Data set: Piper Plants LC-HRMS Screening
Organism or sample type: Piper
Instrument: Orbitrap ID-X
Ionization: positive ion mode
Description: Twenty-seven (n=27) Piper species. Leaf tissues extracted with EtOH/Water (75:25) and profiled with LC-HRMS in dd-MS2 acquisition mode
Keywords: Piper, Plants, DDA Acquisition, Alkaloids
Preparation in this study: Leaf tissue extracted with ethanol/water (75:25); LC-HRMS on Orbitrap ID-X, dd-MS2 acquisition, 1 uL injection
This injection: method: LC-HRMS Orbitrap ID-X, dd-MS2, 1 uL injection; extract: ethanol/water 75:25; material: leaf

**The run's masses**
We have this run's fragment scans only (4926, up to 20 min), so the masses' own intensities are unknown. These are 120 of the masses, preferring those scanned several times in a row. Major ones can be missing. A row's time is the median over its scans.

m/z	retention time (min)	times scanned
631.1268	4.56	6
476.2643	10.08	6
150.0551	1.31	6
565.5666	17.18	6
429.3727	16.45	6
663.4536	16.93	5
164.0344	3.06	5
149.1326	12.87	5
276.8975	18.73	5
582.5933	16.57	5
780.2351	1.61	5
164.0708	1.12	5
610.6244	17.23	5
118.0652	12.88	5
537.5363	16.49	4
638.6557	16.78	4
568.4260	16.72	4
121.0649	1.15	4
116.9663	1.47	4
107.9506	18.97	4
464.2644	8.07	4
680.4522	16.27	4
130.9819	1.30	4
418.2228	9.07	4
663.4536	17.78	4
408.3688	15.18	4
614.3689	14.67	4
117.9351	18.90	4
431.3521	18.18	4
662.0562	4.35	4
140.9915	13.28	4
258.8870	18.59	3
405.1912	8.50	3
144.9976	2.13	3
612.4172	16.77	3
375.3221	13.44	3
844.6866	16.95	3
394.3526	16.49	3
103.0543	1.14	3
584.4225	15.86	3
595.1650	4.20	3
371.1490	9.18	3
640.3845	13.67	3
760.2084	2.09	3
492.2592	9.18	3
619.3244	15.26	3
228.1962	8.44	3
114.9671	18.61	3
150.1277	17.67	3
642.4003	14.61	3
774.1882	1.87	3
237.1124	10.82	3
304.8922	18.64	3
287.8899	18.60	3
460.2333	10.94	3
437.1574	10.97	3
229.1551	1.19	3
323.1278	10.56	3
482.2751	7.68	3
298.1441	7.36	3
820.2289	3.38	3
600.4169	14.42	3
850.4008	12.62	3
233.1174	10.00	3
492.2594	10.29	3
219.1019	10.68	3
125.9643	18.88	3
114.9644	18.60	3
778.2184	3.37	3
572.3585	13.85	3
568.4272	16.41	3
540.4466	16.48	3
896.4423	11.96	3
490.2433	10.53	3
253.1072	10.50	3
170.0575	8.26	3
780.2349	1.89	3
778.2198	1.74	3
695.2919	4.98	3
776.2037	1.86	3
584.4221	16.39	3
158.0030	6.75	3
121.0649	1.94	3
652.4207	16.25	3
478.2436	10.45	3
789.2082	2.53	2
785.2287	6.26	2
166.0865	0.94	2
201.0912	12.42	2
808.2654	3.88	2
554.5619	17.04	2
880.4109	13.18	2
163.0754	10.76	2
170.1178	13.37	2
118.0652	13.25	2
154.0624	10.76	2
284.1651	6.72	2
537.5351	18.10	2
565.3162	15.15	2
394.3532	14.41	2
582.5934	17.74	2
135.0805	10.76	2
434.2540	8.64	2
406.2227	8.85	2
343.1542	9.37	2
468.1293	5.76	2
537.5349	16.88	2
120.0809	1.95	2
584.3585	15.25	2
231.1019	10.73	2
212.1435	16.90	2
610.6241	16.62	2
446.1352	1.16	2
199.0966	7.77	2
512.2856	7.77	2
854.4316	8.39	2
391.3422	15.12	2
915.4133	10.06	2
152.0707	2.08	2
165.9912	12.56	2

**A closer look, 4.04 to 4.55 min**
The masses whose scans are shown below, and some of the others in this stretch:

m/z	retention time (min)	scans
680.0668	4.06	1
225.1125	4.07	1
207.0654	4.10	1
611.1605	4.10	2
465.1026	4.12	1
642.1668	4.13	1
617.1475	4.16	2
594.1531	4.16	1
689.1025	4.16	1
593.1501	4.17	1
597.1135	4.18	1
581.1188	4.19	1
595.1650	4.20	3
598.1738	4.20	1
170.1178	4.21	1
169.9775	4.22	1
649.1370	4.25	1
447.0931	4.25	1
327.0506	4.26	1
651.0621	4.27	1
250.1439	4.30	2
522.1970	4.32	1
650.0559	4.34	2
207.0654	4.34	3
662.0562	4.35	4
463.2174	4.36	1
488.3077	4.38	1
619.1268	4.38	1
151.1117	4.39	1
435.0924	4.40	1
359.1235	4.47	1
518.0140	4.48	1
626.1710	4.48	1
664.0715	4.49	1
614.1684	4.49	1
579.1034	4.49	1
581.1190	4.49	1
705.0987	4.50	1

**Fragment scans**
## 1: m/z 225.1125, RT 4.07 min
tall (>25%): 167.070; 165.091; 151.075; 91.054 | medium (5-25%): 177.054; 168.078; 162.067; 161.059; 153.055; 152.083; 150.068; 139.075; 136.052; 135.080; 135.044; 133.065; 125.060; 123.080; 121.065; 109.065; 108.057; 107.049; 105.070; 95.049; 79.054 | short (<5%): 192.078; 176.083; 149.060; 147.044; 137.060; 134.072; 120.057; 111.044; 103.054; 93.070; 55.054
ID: The ion is C12H17O4+. Estimated probability 1.00.
Peaks: 177.054 C10H9O3+ | 168.078 C9H12O3+• | 167.070 C9H11O3+ (loss of C3H6O) | 165.091 C10H13O2+ (loss of C2H4O2) | 162.067 C10H10O2+• | 161.059 C10H9O2+ | 153.055 C8H9O3+ (loss of C4H8O) | 151.075 C9H11O2+ (loss of C3H6O2) | 150.068 C9H10O2+• | 139.075 C8H11O2+ (loss of C4H6O2) | 135.080 C9H11O+ (loss of C3H6O3) | 135.044 C8H7O2+ (loss of C4H10O2) | 133.065 C9H9O+ (loss of C3H8O3) | 125.060 C7H9O2+ | 123.080 C8H11O+ | 121.065 C8H9O+ | 109.065 C7H9O+ | 107.049 C7H7O+ | 105.070 C8H9+ | 103.054 C8H7+ | 95.049 C6H7O+ | 91.054 C7H7+ | 79.054 C6H7+

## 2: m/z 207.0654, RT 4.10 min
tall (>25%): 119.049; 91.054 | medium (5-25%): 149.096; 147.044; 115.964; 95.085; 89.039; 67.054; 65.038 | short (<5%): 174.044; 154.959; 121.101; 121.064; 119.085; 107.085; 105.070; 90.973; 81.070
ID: The ion is C11H11O4+. Estimated probability 1.00. Class: Cinnamic acids and derivatives.
Peaks: 147.044 C9H7O2+ (loss of C2H4O2) | 121.064 C8H9O+ (loss of C3H2O3) | 119.085 C9H11+ (loss of C2O4) | 119.049 C8H7O+ (loss of C3H4O3) | 105.070 C8H9+ | 91.054 C7H7+ | 89.039 C7H5+ | 67.054 C5H7+ | 65.038 C5H5+

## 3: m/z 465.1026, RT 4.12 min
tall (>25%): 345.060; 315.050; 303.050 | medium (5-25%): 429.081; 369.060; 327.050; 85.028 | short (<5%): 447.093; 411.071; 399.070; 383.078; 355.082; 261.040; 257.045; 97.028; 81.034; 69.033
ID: The ion is C21H21O12+. Estimated probability 1.00.
Peaks: 429.081 C21H17O10+ (loss of 2 H2O) | 369.060 C19H13O8+ | 345.060 C17H13O8+ | 327.050 C17H11O7+ | 315.050 C16H11O7+ | 303.050 C15H11O7+ | 97.028 C5H5O2+ | 85.028 C4H5O2+

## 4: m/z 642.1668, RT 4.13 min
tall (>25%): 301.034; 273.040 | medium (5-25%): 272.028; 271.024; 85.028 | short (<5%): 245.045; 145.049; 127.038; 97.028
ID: Ion C27H32NO17+, likely [M+NH4]+ of C27H28O17; structure open. Estimated probability 0.71.
Peaks: 301.034 C15H9O7+ | 273.040 C14H9O6+ | 97.028 C5H5O2+ | 85.028 C4H5O2+

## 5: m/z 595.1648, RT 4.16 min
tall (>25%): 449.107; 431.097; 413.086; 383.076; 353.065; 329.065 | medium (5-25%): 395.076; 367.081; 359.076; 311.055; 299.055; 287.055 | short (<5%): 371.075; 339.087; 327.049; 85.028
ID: The ion is C27H31O15+. Estimated probability 1.00.
Peaks: 449.107 C21H21O11+ | 431.097 C21H19O10+ | 413.086 C21H17O9+ | 383.076 C20H15O8+ | 367.081 C20H15O7+ | 359.076 C18H15O8+ | 353.065 C19H13O7+ | 339.087 C19H15O6+ | 329.065 C17H13O7+ | 311.055 C17H11O6+ | 299.055 C16H11O6+ | 287.055 C15H11O6+

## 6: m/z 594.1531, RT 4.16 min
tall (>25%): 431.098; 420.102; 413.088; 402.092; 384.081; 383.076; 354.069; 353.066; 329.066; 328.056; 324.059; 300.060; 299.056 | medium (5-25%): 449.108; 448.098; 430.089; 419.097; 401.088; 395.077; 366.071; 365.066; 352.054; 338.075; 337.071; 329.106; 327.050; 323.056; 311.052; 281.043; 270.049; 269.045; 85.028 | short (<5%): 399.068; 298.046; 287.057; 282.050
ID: The ion is C27H29O15+. The selected precursor is its M+1 isotope peak.

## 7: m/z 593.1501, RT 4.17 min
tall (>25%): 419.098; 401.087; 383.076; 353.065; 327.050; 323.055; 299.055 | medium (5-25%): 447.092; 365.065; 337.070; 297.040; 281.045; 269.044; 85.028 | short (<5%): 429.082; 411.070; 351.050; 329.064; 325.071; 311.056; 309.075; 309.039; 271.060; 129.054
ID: Ion C27H29O15+, likely [M+H]+ of C27H28O15; structure open. Estimated probability 0.93.
Peaks: 447.092 C21H19O11+ | 429.082 C21H17O10+ | 419.098 C20H19O10+ | 401.087 C20H17O9+ | 383.076 C20H15O8+ | 365.065 C20H13O7+ | 353.065 C19H13O7+ | 337.070 C19H13O6+ | 327.050 C17H11O7+ | 323.055 C18H11O6+ | 299.055 C16H11O6+ | 297.040 C16H9O6+ | 281.045 C16H9O5+ | 269.044 C15H9O5+ | 85.028 C4H5O2+

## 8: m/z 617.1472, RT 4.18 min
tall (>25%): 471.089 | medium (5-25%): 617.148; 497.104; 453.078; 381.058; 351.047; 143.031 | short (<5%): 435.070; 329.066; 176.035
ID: [M+Na]+ of C27H30O15; a weak lead is Orientin 2''-O-rhamnoside, CC1OC(OC2C(c3c(O)cc(O)c4c(=O)cc(-c5ccc(O)c(O)c5)oc34)OC(CO)C(O)C2O)C(O)C(O)C1O or something close to it. Estimated probability 0.52. Class: Flavonoids.
Peaks: 617.148 C27H30NaO15+ (precursor) | 497.104 C23H22NaO11+ | 471.089 C21H20NaO11+ | 453.078 C21H18NaO10+ | 381.058 C18H14NaO8+ | 351.047 C17H12NaO7+ | 143.031 C4H8NaO4+

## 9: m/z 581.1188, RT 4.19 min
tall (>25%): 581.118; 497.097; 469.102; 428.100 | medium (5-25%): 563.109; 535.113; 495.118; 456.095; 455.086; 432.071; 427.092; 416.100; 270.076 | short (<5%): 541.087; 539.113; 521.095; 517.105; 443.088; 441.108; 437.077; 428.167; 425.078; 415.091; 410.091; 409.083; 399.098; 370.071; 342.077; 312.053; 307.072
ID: Neutral losses: CH2O2 to 535.113, C3H2O3 to 495.118. Candidate ion formulas, none certain: C31H21N2O10+, score 0.37; C17H26N4NaO17+, score 0.10. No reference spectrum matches.

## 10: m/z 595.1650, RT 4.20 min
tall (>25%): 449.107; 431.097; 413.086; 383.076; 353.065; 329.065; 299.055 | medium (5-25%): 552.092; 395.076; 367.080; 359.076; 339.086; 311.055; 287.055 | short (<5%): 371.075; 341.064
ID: Comes out with scan 8, and the two masses fit one molecule, C27H30O15, as [M+Na]+ there and [M+H]+ here. So this ion is probably C27H31O15+.
Peaks: 449.107 C21H21O11+ | 431.097 C21H19O10+ | 413.086 C21H17O9+ | 383.076 C20H15O8+ | 367.080 C20H15O7+ | 359.076 C18H15O8+ | 353.065 C19H13O7+ | 339.086 C19H15O6+ | 329.065 C17H13O7+ | 311.055 C17H11O6+ | 299.055 C16H11O6+ | 287.055 C15H11O6+

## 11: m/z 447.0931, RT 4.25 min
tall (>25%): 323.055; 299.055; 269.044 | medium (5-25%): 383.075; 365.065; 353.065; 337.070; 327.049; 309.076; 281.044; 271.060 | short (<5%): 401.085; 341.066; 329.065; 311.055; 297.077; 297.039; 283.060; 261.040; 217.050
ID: Ion C21H19O11+, likely [M+H]+ of C21H18O11; structure open. Estimated probability 0.89.
Peaks: 383.075 C20H15O8+ (loss of CH2O2 + H2O) | 365.065 C20H13O7+ | 353.065 C19H13O7+ (loss of C2H6O4) | 337.070 C19H13O6+ | 327.049 C17H11O7+ | 323.055 C18H11O6+ | 309.076 C18H13O5+ | 299.055 C16H11O6+ | 297.039 C16H9O6+ | 281.044 C16H9O5+ | 271.060 C15H11O5+ | 269.044 C15H9O5+

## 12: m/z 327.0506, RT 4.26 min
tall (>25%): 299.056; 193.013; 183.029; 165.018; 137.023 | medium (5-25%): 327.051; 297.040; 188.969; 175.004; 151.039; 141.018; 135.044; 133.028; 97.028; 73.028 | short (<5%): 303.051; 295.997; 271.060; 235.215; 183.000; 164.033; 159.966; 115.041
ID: Best ion formula, uncertain: C17H11O7+.

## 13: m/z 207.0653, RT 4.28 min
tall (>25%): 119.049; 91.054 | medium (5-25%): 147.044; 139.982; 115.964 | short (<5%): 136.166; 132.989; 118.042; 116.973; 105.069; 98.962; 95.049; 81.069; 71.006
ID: Best structure, with high confidence: Sinapic acid, COc1cc(C=CC(=O)O)cc(OC)c1O (C11H12O5, [M+H-H2O]+). Estimated probability 0.90. Class: Cinnamic acids and derivatives.
Peaks: 147.044 C9H7O2+ coumaroyl acylium | 119.049 C8H7O+ (loss of C3H4O3) | 105.069 C8H9+ | 91.054 C7H7+ benzyl/tropylium
Chance of each structure for C11H12O5 [M+H-H2O]+: 0.90 Sinapic acid, COc1cc(C=CC(=O)O)cc(OC)c1O | 0.10 other

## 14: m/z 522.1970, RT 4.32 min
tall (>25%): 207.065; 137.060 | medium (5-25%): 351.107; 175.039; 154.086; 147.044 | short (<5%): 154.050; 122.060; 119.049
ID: The ion is C25H32NO11+. Estimated probability 1.00.
Peaks: 351.107 C17H19O8+ | 207.065 C11H11O4+ | 175.039 C10H7O3+ | 154.086 C8H12NO2+ | 147.044 C9H7O2+ | 137.060 C8H9O2+

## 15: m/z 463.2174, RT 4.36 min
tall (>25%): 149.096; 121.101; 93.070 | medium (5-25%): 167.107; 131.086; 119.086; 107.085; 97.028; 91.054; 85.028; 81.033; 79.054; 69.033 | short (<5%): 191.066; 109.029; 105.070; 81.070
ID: The ion is C21H35O11+. Estimated probability 0.96.
Peaks: 167.107 C10H15O2+ | 149.096 C10H13O+ | 131.086 C10H11+ | 121.101 C9H13+ | 119.086 C9H11+ | 107.085 C8H11+ | 97.028 C5H5O2+ | 93.070 C7H9+ | 91.054 C7H7+ | 85.028 C4H5O2+ | 81.033 C5H5O+ | 79.054 C6H7+ | 69.033 C4H5O+

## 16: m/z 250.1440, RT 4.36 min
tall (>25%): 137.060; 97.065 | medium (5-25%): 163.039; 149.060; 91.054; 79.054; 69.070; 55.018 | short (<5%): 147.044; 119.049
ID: The ion is C14H20NO3+. Estimated probability 1.00.
Peaks: 163.039 C9H7O3+ (loss of C5H13N) | 149.060 C9H9O2+ | 137.060 C8H9O2+ | 97.065 C6H9O+ | 91.054 C7H7+ | 79.054 C6H7+ | 69.070 C5H9+ | 55.018 C3H3O+

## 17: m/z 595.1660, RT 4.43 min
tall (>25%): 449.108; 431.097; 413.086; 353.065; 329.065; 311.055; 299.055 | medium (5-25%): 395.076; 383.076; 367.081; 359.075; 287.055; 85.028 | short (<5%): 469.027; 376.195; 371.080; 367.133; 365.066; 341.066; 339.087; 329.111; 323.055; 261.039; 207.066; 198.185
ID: This mass peaks at the same time as that of scan 8, and the two masses fit one molecule, C27H30O15, as [M+Na]+ there and [M+H]+ here. The ion is then C27H31O15+.
Peaks: 449.108 C21H21O11+ | 431.097 C21H19O10+ | 413.086 C21H17O9+ | 383.076 C20H15O8+ | 367.081 C20H15O7+ | 359.075 C18H15O8+ | 353.065 C19H13O7+ | 329.065 C17H13O7+ | 323.055 C18H11O6+ | 311.055 C17H11O6+ | 299.055 C16H11O6+ | 287.055 C15H11O6+ | 85.028 C4H5O2+

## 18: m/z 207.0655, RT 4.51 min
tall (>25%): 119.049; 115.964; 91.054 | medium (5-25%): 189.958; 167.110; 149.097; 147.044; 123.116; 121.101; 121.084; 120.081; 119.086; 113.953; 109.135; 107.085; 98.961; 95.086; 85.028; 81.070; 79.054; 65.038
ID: The ion is C11H11O4+. Possibly formed in the source. Estimated probability 1.00.
Peaks: 147.044 C9H7O2+ (loss of C2H4O2) | 119.086 C9H11+ (loss of C2O4) | 119.049 C8H7O+ (loss of C3H4O3) | 107.085 C8H11+ (loss of C3O4) | 91.054 C7H7+ | 85.028 C4H5O2+ | 79.054 C6H7+ | 65.038 C5H5+

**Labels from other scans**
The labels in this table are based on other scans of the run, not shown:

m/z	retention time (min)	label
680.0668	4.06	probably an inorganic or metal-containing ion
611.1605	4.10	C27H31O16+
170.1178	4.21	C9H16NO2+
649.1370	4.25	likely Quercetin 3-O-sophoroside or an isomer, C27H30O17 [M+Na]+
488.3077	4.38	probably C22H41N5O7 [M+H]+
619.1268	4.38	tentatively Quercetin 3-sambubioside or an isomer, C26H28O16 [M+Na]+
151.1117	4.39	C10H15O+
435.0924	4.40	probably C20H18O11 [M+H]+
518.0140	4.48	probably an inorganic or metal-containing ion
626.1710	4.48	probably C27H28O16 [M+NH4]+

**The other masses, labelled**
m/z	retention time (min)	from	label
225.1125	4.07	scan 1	C12H17O4+
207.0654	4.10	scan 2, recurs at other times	C11H11O4+ (perhaps background, or a peak's tail)
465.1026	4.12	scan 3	C21H21O12+
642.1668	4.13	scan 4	probably C27H28O17 [M+NH4]+
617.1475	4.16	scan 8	tentatively Orientin 2''-O-rhamnoside or an isomer, C27H30O15 [M+Na]+
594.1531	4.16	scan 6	perhaps an isotope peak of C27H29O15+
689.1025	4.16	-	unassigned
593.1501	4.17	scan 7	probably C27H28O15 [M+H]+
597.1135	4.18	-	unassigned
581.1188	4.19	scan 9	unassigned
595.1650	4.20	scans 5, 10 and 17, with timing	probably [M+H]+ of the molecule that gives 617.1475 (tentatively Orientin 2''-O-rhamnoside or an isomer)
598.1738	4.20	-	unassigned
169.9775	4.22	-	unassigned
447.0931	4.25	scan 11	probably C21H18O11 [M+H]+
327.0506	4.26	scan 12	tentatively C17H11O7+
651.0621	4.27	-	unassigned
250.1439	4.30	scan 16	C14H20NO3+
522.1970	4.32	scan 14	C25H32NO11+
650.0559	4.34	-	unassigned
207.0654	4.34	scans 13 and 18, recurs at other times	Sinapic acid, C11H12O5 [M+H-H2O]+ (perhaps background, or a peak's tail)
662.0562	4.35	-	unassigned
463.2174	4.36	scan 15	C21H35O11+
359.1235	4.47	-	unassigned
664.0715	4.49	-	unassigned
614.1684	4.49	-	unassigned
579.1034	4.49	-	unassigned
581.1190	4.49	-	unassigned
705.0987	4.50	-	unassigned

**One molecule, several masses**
- At 4.16 min, 2 masses probably come from one molecule, tentatively Orientin 2''-O-rhamnoside or an isomer (C27H30O15): 617.1475 [M+Na]+ and 595.1650 [M+H]+.